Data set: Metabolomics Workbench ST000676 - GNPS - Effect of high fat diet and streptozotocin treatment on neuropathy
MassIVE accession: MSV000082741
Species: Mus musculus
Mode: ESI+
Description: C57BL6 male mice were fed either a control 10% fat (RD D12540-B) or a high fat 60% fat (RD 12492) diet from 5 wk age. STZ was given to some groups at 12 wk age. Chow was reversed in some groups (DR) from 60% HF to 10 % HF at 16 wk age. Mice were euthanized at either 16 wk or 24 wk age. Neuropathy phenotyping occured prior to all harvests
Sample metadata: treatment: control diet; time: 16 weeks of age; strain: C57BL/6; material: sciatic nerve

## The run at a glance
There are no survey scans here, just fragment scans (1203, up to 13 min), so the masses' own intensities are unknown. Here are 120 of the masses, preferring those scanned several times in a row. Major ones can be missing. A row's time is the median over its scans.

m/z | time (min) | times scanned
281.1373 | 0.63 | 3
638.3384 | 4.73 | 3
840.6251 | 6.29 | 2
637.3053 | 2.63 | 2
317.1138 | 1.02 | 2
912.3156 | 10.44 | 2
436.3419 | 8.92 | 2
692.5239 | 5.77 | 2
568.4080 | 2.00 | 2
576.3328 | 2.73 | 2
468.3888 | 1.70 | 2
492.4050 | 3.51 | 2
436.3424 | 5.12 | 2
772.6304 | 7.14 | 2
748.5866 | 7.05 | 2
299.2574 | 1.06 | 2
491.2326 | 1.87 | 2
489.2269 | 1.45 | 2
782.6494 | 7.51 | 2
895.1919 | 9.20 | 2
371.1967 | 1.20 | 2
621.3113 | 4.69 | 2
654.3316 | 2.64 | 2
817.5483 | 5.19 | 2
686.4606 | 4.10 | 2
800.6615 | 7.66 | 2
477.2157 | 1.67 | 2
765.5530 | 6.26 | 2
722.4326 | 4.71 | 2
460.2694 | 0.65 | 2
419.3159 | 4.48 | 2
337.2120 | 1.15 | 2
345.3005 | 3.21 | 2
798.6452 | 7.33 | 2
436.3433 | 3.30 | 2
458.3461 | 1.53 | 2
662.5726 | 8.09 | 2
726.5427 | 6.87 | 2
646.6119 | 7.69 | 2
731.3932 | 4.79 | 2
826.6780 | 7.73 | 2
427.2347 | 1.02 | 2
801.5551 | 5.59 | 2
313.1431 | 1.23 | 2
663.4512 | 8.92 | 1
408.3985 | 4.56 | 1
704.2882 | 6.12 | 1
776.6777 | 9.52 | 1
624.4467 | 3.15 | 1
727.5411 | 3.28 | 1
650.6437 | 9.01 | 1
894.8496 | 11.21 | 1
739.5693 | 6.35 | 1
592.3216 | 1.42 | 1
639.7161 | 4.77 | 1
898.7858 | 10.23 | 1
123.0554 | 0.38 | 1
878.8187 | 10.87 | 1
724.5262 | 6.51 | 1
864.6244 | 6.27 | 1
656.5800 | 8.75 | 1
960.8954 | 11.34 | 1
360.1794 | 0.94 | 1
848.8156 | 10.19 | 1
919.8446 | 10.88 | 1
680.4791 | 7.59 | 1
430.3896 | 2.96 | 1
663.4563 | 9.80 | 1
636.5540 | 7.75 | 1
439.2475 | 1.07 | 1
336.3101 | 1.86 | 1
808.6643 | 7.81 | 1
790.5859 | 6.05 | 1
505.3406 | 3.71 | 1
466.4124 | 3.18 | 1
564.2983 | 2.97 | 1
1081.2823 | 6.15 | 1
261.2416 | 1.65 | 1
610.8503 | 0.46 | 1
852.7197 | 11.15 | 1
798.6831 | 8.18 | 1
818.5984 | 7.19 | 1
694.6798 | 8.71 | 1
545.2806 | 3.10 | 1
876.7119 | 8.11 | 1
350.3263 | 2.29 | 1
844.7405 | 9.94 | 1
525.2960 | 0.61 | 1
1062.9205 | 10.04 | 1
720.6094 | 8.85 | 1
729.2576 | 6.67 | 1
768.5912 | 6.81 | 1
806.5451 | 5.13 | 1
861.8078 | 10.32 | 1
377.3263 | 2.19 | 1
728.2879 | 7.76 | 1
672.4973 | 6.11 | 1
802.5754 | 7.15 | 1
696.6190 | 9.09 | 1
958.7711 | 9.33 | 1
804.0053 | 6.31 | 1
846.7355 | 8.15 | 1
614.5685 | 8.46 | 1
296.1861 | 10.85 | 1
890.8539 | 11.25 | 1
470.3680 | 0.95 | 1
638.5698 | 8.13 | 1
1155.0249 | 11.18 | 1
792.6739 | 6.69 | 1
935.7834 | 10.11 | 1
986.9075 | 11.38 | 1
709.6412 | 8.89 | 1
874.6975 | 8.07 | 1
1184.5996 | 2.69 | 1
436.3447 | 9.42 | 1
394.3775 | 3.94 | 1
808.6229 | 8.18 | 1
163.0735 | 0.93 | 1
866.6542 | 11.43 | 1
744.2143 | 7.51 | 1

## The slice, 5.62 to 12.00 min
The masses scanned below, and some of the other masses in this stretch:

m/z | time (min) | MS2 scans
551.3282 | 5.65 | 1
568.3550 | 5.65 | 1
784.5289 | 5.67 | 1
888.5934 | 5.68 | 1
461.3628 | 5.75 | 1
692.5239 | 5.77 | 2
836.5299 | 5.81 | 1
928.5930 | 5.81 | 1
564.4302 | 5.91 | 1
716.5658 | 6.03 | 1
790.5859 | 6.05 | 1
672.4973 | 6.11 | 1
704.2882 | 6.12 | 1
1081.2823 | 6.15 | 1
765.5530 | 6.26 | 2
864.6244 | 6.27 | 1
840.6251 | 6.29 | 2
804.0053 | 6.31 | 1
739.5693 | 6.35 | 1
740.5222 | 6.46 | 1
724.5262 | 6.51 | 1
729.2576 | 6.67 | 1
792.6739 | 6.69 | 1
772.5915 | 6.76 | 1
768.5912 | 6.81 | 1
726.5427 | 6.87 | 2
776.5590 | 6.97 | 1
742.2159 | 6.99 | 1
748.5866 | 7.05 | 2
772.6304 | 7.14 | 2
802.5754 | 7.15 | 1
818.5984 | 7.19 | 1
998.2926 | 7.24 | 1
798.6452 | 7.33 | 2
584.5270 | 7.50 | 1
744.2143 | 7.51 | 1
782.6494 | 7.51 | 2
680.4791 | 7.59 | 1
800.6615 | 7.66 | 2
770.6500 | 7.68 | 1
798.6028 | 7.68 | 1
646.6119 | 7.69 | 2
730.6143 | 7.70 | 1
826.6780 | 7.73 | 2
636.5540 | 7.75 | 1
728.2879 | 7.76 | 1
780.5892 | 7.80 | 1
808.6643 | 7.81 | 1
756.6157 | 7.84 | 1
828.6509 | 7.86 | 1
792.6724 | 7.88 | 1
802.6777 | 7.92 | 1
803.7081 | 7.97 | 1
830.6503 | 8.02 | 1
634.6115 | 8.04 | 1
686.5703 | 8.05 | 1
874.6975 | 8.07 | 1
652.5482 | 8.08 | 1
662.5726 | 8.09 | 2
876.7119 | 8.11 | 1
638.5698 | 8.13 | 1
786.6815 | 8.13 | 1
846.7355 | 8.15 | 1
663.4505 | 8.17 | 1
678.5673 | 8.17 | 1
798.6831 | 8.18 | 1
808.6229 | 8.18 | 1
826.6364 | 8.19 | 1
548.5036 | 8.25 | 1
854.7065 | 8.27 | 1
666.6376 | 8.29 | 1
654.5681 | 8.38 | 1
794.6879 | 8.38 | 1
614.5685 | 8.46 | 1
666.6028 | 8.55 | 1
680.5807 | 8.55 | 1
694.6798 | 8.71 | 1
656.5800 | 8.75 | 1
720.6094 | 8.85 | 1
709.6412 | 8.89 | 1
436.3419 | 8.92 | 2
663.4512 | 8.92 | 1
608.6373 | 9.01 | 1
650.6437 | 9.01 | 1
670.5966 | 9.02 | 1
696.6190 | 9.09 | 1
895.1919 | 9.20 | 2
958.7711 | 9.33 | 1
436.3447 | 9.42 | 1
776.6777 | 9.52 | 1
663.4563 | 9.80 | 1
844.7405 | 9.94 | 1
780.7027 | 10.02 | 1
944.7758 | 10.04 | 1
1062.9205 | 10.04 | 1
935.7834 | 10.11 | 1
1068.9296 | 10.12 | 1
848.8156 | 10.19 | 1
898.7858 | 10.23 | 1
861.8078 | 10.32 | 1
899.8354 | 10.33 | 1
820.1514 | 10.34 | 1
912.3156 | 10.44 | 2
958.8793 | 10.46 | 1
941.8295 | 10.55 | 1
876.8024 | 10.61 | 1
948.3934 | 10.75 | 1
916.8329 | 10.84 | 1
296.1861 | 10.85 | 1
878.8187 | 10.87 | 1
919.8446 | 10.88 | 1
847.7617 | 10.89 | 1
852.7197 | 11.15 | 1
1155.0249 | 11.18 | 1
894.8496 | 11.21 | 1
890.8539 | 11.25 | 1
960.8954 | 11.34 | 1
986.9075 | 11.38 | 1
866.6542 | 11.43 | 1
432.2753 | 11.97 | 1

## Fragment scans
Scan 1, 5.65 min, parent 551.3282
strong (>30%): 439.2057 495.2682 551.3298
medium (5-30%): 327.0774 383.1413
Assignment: Ion formula C34H48O4P+; adduct and structure open. A better scan would help confirm this.

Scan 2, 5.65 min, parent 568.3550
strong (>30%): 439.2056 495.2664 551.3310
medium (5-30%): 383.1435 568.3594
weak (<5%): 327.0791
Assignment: Tentative composition C34H51NO4P+. Another ion of the same compound would help confirm this.

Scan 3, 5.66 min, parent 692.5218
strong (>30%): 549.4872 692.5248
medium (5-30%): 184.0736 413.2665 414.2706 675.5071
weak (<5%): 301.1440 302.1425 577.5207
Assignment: Ion formula C37H75NO8P+; adduct and structure open. (p = 0.92).
Peak formulas, by exact mass:
- 692.5248 C37H75NO8P+ precursor
- 549.4872 C35H65O4+
- 413.2665 C19H42O7P+
- 301.1440 C18H21O4+
- 184.0736 C5H15NO4P+

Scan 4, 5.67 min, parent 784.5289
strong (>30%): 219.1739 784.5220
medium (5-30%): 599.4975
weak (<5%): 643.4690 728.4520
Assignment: Likely formula C48H69N3O6 ([M+H]+, ion C48H70N3O6+). (p = 0.73).
Peak formulas, by exact mass:
- 784.5220 C48H70N3O6+ precursor
- 219.1739 C15H23O+

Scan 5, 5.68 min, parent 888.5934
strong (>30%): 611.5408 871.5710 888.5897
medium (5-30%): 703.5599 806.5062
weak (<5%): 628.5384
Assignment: Likely formula C47H83O12P ([M+NH4]+, ion C47H87NO12P+). (p = 0.82). Likely class: Glycerophospholipids.
Peak formulas, by exact mass:
- 888.5897 C47H87NO12P+ precursor
- 871.5710 C47H84O12P+ (NH3 lost)
- 806.5062 C45H75O10P+•
- 703.5599 C40H80O7P+
- 611.5408 C41H71O3+

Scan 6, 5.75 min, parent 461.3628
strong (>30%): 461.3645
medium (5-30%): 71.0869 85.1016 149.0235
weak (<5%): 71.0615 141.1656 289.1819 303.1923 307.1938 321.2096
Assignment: Ion formula C29H49O4+; adduct and structure open. A better scan would help confirm this.

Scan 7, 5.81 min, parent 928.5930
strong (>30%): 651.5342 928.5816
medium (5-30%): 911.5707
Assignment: Tentatively the lipid PI 40:6 (C49H83O13P, [M+NH4]+). (p = 0.58)

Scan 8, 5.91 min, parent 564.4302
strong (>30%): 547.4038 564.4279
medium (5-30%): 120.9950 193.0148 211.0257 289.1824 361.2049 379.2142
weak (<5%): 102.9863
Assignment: [M+NH4]+ of C30H58O6S; a weak lead is Propanoic acid, 3,3'-sulfonylbis-, didodecyl ester, CCCCCCCCCCCCOC(=O)CCS(=O)(=O)CCC(=O)OCCCCCCCCCCCC or something close to it. (p = 0.61).
Peak formulas, by exact mass:
- 564.4279 C30H62NO6S+ precursor
- 547.4038 C30H59O6S+ (NH3 lost)
- 379.2142 C18H35O6S+
- 289.1824 C15H29O3S+
- 120.9950 C3H5O3S+

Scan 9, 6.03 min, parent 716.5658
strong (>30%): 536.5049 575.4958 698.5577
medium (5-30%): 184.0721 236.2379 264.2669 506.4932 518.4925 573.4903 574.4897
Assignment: Ion formula C40H78NO9+; adduct and structure open. (p = 0.91). Likely class: Sphingolipids.
Peak formulas, by exact mass:
- 698.5577 C40H76NO8+ (H2O lost)
- 536.5049 C34H66NO3+
- 518.4925 C34H64NO2+
- 506.4932 C33H64NO2+
- 264.2669 C18H34N+
- 236.2379 C16H30N+

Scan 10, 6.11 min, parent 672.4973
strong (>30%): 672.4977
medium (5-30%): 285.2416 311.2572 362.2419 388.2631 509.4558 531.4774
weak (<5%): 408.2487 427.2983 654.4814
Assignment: Ion formula C37H71NO7P+; adduct and structure open. (p = 0.98).
Peak formulas, by exact mass:
- 672.4977 C37H71NO7P+ precursor
- 654.4814 C37H69NO6P+ (H2O lost)
- 531.4774 C35H63O3+
- 509.4558 C32H61O4+
- 427.2983 C24H44O4P+
- 408.2487 C19H39NO6P+
- 311.2572 C19H35O3+
- 285.2416 C17H33O3+

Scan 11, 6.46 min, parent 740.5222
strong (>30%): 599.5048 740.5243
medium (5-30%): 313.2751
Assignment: Tentatively the lipid PE 36:4 (C41H74NO8P, [M+H]+). (p = 0.52).
Peak formulas, by exact mass:
- 740.5243 C41H75NO8P+ precursor
- 599.5048 C39H67O4+

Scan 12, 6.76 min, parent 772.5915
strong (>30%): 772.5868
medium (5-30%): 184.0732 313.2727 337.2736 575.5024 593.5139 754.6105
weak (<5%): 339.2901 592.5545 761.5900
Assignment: Fragments are those of a monogalactosyldiacylglycerol. Mass fits MGDG 16:0_18:2, C43H78O10, as [M+NH4]+.
Peak formulas, by exact mass:
- 772.5868 C43H82NO10+ precursor
- 593.5139 C37H69O5+
- 592.5545 C42H72O+•
- 575.5024 C37H67O4+
- 339.2901 C21H39O3+
- 337.2736 C21H37O3+
- 313.2727 C19H37O3+

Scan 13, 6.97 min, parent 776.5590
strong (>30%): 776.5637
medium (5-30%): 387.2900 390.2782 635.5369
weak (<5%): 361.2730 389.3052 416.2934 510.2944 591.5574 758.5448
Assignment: Tentative: PE O-40:7 (C45H78NO7P, [M+H]+).
Peak formulas, by exact mass:
- 776.5637 C45H79NO7P+ precursor
- 510.2944 C27H45NO6P+
- 387.2900 C25H39O3+
- 361.2730 C23H37O3+

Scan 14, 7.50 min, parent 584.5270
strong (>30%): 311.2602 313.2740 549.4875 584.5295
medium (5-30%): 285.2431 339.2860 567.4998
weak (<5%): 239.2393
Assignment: Ion formula C35H70NO5+; adduct and structure open. (p = 1.00).
Peak formulas, by exact mass:
- 584.5295 C35H70NO5+ precursor
- 567.4998 C35H67O5+ (NH3 lost)
- 549.4875 C35H65O4+ (H2O + NH3 lost)
- 313.2740 C19H37O3+
- 311.2602 C22H33N+•
- 285.2431 C17H33O3+

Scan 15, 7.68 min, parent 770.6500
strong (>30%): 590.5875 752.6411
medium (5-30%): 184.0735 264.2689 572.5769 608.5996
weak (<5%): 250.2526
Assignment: Likely the lipid HexCer 39:1;O2 (C45H87NO8, [M+H]+). (p = 0.88).
Peak formulas, by exact mass:
- 752.6411 C45H86NO7+ (H2O lost)
- 608.5996 C39H78NO3+
- 590.5875 C39H76NO2+
- 572.5769 C39H74NO+
- 264.2689 C18H34N+

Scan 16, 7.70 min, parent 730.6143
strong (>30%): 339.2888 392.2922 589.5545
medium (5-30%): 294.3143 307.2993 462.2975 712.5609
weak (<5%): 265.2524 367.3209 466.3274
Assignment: Ranked ion formulas (unconfirmed): C49H80NO3+ 0.51; C42H85NO6P+ 0.32. Top candidate: [M+NH4]+ of C49H76O3. Under C49H80NO3+: fragments: 589.5545 C39H73O3+, 462.2975 C30H40NO3+, 392.2922 C27H38NO+, 339.2888 C21H39O3+, 307.2993 C21H39O+, 294.3143 C20H40N+.

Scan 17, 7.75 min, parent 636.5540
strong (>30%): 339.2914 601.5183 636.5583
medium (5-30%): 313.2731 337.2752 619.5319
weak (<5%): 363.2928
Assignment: Ion formula C39H74NO5+; adduct and structure open. (p = 1.00).
Peak formulas, by exact mass:
- 636.5583 C39H74NO5+ precursor
- 619.5319 C39H71O5+ (NH3 lost)
- 601.5183 C39H69O4+ (H2O + NH3 lost)
- 339.2914 C24H37N+•
- 313.2731 C19H37O3+

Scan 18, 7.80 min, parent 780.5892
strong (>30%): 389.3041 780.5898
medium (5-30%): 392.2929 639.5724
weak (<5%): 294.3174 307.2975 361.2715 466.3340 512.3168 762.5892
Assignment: Tentatively the lipid PE O-40:5 (C45H82NO7P, [M+H]+). (p = 0.52).
Peak formulas, by exact mass:
- 780.5898 C45H83NO7P+ precursor
- 639.5724 C43H75O3+
- 389.3041 C25H41O3+
- 307.2975 C21H39O+

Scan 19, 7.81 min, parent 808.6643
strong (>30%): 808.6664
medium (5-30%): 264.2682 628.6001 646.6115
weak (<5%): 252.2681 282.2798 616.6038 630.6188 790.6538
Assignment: Fragments are those of a hexosylceramide. Mass fits HexCer 18:1;O2/24:2, C48H89NO8, as [M+H]+.
Peak formulas, by exact mass:
- 808.6664 C48H90NO8+ precursor
- 790.6538 C48H88NO7+ (H2O lost)
- 646.6115 C42H80NO3+
- 630.6188 C42H80NO2+
- 628.6001 C42H78NO2+
- 616.6038 C41H78NO2+
- 282.2798 C18H36NO+
- 264.2682 C18H34N+
- 252.2681 C17H34N+

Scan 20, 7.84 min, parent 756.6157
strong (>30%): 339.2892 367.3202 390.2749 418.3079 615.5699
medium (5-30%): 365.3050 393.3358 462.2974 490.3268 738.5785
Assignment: Ranked ion formulas (unconfirmed): C47H82NO6+ 0.40.

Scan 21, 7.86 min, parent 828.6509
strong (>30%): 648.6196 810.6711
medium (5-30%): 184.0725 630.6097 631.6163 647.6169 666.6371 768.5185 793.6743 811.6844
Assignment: Tentative composition C47H91NO8P+. A better scan would help confirm this.

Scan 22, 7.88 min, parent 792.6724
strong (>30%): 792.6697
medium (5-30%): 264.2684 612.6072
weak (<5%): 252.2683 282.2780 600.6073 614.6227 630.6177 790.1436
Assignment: Tentatively the lipid HexCer 42:2;O2 (C48H91NO8, [M+H-H2O]+). (p = 0.60).
Peak formulas, by exact mass:
- 792.6697 C48H90NO7+ precursor
- 630.6177 C42H80NO2+
- 614.6227 C42H80NO+
- 612.6072 C42H78NO+
- 600.6073 C41H78NO+
- 282.2780 C18H36NO+
- 264.2684 C18H34N+
- 252.2683 C17H34N+

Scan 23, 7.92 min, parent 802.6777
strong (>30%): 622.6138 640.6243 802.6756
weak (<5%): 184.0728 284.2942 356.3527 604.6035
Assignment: Likely the lipid HexCer 40:0;O3 (C46H91NO9, [M+H]+). (p = 0.80).
Peak formulas, by exact mass:
- 802.6756 C46H92NO9+ precursor
- 640.6243 C40H82NO4+
- 622.6138 C40H80NO3+
- 604.6035 C40H78NO2+

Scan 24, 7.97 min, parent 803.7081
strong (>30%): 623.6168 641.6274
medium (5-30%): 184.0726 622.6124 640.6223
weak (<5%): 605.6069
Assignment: Likely the lipid HexCer 40:0;O2 (C46H91NO8, [M+NH4]+). (p = 0.83).
Peak formulas, by exact mass:
- 640.6223 C40H82NO4+
- 622.6124 C40H80NO3+

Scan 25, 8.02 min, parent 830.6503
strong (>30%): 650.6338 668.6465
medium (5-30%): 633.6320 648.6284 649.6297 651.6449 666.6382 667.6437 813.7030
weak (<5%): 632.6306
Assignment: Tentative composition C48H89NNaO8+. Another ion of the same compound would help confirm this. (p = 0.80).
Peak formulas, by exact mass:
- 666.6382 C42H84NO4+
- 651.6449 C46H83O+
- 649.6297 C46H81O+

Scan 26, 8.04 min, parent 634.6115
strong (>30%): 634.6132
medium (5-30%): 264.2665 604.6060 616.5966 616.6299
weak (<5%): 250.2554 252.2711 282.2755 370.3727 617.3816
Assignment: Ion formula C41H80NO3+; adduct and structure open. A better scan would help confirm this.

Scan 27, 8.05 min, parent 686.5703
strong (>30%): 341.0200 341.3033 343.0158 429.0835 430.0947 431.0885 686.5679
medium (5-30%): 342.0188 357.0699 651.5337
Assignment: Ion formula C43H76NO5+; adduct and structure open. A better scan would help confirm this.

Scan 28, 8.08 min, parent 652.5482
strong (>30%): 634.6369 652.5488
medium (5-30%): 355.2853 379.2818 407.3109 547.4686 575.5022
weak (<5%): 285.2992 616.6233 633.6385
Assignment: Tentative composition C39H74NO6+.

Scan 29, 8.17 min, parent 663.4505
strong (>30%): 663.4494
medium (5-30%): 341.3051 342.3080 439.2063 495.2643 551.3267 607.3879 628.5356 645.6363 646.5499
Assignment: Likely Tris(2,4-di-tert-butylphenyl)phosphate, CC(C)(C)c1ccc(OP(=O)(Oc2ccc(C(C)(C)C)cc2C(C)(C)C)Oc2ccc(C(C)(C)C)cc2C(C)(C)C)c(C(C)(C)C)c1 or a close isomer (C42H63O4P, [M+H]+).

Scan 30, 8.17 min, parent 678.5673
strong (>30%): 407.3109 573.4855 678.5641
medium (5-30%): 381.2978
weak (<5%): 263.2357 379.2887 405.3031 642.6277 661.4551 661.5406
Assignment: Tentative composition C41H76NO6+. A better scan would help confirm this. (p = 0.78).
Peak formulas, by exact mass:
- 678.5641 C41H76NO6+ precursor
- 661.5406 C41H73O6+ (NH3 lost)
- 573.4855 C37H65O4+
- 381.2978 C23H41O4+
- 263.2357 C18H31O+

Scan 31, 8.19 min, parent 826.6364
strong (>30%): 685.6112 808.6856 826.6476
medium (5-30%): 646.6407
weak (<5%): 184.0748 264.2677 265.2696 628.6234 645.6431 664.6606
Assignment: Ion formula C47H89NO8P+; adduct and structure open. (p = 0.91).
Peak formulas, by exact mass:
- 685.6112 C45H81O4+
- 664.6606 C43H86NO3+
- 628.6234 C39H82NO4+
- 184.0748 C12H10NO+

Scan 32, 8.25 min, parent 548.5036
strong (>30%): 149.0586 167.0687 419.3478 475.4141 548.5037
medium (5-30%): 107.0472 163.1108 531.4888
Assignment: Ion formula C35H66NO3+; adduct and structure open. A better scan would help confirm this.

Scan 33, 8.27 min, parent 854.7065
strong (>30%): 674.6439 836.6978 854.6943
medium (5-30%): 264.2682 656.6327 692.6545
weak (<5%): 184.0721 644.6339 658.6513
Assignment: Tentatively the lipid HexCer 44:2;O3 (C50H95NO9, [M+H]+). (p = 0.51).
Peak formulas, by exact mass:
- 836.6978 C50H94NO8+ (H2O lost)
- 692.6545 C44H86NO4+
- 674.6439 C44H84NO3+
- 656.6327 C44H82NO2+
- 644.6339 C43H82NO2+
- 264.2682 C18H34N+

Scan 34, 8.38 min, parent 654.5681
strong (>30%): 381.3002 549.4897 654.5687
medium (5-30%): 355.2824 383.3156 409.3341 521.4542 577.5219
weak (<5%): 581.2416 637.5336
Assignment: Ion formula C39H76NO6+; adduct and structure open. (p = 1.00). Likely class: Glycerolipids.
Peak formulas, by exact mass:
- 654.5687 C39H76NO6+ precursor
- 521.4542 C33H61O4+
- 383.3156 C23H43O4+
- 381.3002 C23H41O4+
- 355.2824 C21H39O4+

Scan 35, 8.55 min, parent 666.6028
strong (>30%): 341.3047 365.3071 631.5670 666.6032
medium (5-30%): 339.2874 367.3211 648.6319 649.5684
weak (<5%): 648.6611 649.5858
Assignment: Ion formula C41H80NO5+; adduct and structure open. (p = 1.00).
Peak formulas, by exact mass:
- 666.6032 C41H80NO5+ precursor
- 631.5670 C41H75O4+ (H2O + NH3 lost)
- 367.3211 C23H43O3+
- 365.3071 C26H39N+•
- 341.3047 C21H41O3+
- 339.2874 C21H39O3+

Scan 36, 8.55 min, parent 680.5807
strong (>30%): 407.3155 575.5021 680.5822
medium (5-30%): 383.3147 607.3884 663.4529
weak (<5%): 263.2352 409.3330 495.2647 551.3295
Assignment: Tentative composition C41H78NO6+.
Peak formulas, by exact mass:
- 680.5822 C41H78NO6+ precursor
- 575.5021 C37H67O4+
- 407.3155 C25H43O4+
- 383.3147 C23H43O4+
- 263.2352 C18H31O+

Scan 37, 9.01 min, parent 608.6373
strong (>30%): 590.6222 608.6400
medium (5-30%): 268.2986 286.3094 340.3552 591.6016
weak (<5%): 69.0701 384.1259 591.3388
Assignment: Ranked ion formulas (unconfirmed): C40H82NO2+ 0.52. Under C40H82NO2+: assigned product ions: 590.6222 C40H80NO+, 340.3552 C22H46NO+, 286.3094 C18H40NO+, 268.2986 C18H38N+.

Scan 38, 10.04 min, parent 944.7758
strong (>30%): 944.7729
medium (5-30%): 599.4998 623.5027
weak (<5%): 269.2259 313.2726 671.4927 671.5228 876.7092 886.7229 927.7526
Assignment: Tentative composition C61H102NO6+. (p = 0.85).
Peak formulas, by exact mass:
- 944.7729 C61H102NO6+ precursor
- 886.7229 C58H96NO5+ (C3H6O lost)
- 876.7092 C56H94NO6+ (C5H8 lost)
- 671.5228 C42H71O6+
- 671.4927 C44H65NO4+•
- 623.5027 C41H67O4+
- 599.4998 C39H67O4+
- 313.2726 C19H37O3+
- 269.2259 C20H29+

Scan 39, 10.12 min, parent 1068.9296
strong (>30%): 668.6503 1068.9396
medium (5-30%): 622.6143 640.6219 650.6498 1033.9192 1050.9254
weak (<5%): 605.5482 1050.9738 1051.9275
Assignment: [M+H]+ of C64H123NO10; a weak lead is CCCCCCCCCCCC=CC(O)C(COC1OC(CO)C(O)C(O)C1OC(=O)CCCCCCCCCCCCCCC)NC(=O)C(O)CCCCCCCCCCCCCCCCCCCCCCCC or something close to it. The selected precursor is its M+2 isotope peak. (p = 0.52)

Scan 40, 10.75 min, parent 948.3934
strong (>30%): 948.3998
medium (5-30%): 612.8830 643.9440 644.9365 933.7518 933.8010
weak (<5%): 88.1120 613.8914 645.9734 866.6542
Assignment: By mass alone: 88.1120 C5H14N+.

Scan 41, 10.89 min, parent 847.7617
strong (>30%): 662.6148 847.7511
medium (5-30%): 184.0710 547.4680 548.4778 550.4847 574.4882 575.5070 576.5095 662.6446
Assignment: Tentative composition C53H100NO6+. The selected precursor is its M+1 isotope peak.

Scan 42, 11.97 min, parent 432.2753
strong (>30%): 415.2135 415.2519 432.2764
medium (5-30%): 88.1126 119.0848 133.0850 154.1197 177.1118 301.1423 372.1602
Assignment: By mass alone: 119.0848 C9H11+, 88.1126 C5H14N+.

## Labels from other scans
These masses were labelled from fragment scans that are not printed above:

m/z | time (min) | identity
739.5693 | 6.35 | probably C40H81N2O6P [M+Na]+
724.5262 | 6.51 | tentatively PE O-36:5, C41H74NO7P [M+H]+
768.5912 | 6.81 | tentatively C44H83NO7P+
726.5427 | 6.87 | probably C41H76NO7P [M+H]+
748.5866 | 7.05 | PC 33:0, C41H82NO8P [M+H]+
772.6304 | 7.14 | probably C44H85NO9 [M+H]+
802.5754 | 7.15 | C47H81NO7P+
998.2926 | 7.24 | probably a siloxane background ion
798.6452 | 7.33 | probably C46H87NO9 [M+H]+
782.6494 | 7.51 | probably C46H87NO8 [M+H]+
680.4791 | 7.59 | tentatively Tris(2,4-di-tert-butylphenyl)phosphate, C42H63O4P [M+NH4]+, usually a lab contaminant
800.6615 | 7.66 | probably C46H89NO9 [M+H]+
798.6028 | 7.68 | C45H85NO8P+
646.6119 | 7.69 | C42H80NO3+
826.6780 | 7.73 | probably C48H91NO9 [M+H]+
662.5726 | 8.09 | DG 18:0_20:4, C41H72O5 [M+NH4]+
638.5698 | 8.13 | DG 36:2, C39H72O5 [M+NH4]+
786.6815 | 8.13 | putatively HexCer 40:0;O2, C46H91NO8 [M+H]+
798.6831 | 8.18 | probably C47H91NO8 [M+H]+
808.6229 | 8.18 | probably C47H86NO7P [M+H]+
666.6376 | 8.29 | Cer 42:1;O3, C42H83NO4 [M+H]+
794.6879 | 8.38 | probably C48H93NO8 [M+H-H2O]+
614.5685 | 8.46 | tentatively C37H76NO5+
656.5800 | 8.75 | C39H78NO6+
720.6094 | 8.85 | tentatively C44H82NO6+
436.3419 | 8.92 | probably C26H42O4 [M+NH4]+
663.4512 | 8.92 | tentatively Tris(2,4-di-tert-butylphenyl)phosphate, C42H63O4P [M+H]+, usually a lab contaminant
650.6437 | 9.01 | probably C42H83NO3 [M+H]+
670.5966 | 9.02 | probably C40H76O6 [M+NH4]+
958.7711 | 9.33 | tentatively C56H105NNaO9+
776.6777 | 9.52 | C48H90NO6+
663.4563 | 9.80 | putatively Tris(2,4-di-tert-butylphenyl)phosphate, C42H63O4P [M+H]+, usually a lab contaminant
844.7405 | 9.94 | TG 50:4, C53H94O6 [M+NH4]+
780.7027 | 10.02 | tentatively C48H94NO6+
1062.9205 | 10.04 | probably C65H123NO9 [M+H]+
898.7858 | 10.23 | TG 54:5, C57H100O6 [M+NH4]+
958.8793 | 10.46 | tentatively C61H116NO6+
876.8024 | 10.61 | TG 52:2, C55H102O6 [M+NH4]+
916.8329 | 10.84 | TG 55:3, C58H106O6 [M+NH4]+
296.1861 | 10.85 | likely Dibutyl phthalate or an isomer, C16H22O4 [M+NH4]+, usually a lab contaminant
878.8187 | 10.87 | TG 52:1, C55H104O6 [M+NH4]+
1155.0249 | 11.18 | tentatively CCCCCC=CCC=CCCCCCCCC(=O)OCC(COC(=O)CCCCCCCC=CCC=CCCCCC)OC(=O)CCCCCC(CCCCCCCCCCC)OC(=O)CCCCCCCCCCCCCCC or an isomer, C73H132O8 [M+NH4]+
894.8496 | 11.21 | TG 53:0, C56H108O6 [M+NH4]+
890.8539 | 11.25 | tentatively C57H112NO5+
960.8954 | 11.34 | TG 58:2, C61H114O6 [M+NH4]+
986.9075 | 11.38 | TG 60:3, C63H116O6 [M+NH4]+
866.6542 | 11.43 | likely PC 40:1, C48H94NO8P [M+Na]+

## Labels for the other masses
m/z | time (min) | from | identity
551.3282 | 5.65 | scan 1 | probably C34H48O4P+
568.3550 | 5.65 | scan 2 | tentatively C34H51NO4P+
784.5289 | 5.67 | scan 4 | probably C48H69N3O6 [M+H]+
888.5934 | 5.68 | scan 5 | probably C47H83O12P [M+NH4]+
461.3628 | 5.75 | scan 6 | probably C29H49O4+
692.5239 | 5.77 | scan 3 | C37H75NO8P+
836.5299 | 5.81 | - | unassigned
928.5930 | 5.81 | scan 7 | tentatively PI 40:6, C49H83O13P [M+NH4]+
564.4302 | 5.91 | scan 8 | tentatively Propanoic acid, 3,3'-sulfonylbis-, didodecyl ester or an isomer, C30H58O6S [M+NH4]+, usually a lab contaminant
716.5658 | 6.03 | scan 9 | C40H78NO9+
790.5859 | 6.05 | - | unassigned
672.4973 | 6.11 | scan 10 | C37H71NO7P+
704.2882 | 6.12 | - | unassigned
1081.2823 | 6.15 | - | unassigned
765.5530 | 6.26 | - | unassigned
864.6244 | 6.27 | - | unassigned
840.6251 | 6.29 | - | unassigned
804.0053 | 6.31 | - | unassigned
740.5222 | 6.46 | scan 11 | tentatively PE 36:4, C41H74NO8P [M+H]+
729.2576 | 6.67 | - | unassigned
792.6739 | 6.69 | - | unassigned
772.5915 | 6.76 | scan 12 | MGDG 16:0_18:2, C43H78O10 [M+NH4]+
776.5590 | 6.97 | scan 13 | tentatively PE O-40:7 or an isomer, C45H78NO7P [M+H]+
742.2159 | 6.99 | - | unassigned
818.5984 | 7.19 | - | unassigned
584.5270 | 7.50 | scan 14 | C35H70NO5+
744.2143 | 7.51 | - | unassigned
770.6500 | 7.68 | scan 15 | likely HexCer 39:1;O2, C45H87NO8 [M+H]+
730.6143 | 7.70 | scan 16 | unassigned
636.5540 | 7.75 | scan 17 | C39H74NO5+
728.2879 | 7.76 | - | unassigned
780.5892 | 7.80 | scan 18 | tentatively PE O-40:5, C45H82NO7P [M+H]+
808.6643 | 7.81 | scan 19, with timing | HexCer 18:1;O2/24:2, C48H89NO8 [M+H]+, though it may just be [M+H-H2O]+ of the molecule that gives 826.6780 (C48H91NO9)
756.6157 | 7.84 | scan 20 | unassigned
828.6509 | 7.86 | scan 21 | tentatively C47H91NO8P+
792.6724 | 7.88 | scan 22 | tentatively HexCer 42:2;O2, C48H91NO8 [M+H-H2O]+
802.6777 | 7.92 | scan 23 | likely HexCer 40:0;O3, C46H91NO9 [M+H]+
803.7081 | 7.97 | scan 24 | likely HexCer 40:0;O2, C46H91NO8 [M+NH4]+
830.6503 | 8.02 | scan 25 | tentatively C48H89NNaO8+
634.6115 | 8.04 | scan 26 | probably C41H80NO3+
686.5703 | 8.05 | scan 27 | probably C43H76NO5+
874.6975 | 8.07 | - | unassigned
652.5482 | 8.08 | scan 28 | tentatively C39H74NO6+
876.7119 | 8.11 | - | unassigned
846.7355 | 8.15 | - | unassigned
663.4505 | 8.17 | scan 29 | likely Tris(2,4-di-tert-butylphenyl)phosphate or an isomer, C42H63O4P [M+H]+, usually a lab contaminant
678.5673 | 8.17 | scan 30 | tentatively C41H76NO6+
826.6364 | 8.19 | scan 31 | C47H89NO8P+
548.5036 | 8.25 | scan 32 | probably C35H66NO3+
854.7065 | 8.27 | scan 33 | tentatively HexCer 44:2;O3, C50H95NO9 [M+H]+
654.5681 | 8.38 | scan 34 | C39H76NO6+
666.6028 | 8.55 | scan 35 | C41H80NO5+
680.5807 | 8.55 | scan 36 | tentatively C41H78NO6+
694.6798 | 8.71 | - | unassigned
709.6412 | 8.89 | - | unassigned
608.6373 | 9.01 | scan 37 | unassigned
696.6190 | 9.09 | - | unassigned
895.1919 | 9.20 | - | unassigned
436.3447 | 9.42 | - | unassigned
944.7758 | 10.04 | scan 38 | tentatively C61H102NO6+
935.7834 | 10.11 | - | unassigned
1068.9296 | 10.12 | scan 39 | perhaps an isotope peak of C64H124NO10+
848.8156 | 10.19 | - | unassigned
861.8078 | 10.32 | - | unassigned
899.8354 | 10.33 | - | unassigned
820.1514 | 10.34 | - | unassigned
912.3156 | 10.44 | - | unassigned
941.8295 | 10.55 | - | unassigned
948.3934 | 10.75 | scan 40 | unassigned
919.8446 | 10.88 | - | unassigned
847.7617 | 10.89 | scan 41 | perhaps an isotope peak of C53H100NO6+
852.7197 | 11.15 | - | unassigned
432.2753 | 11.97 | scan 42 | unassigned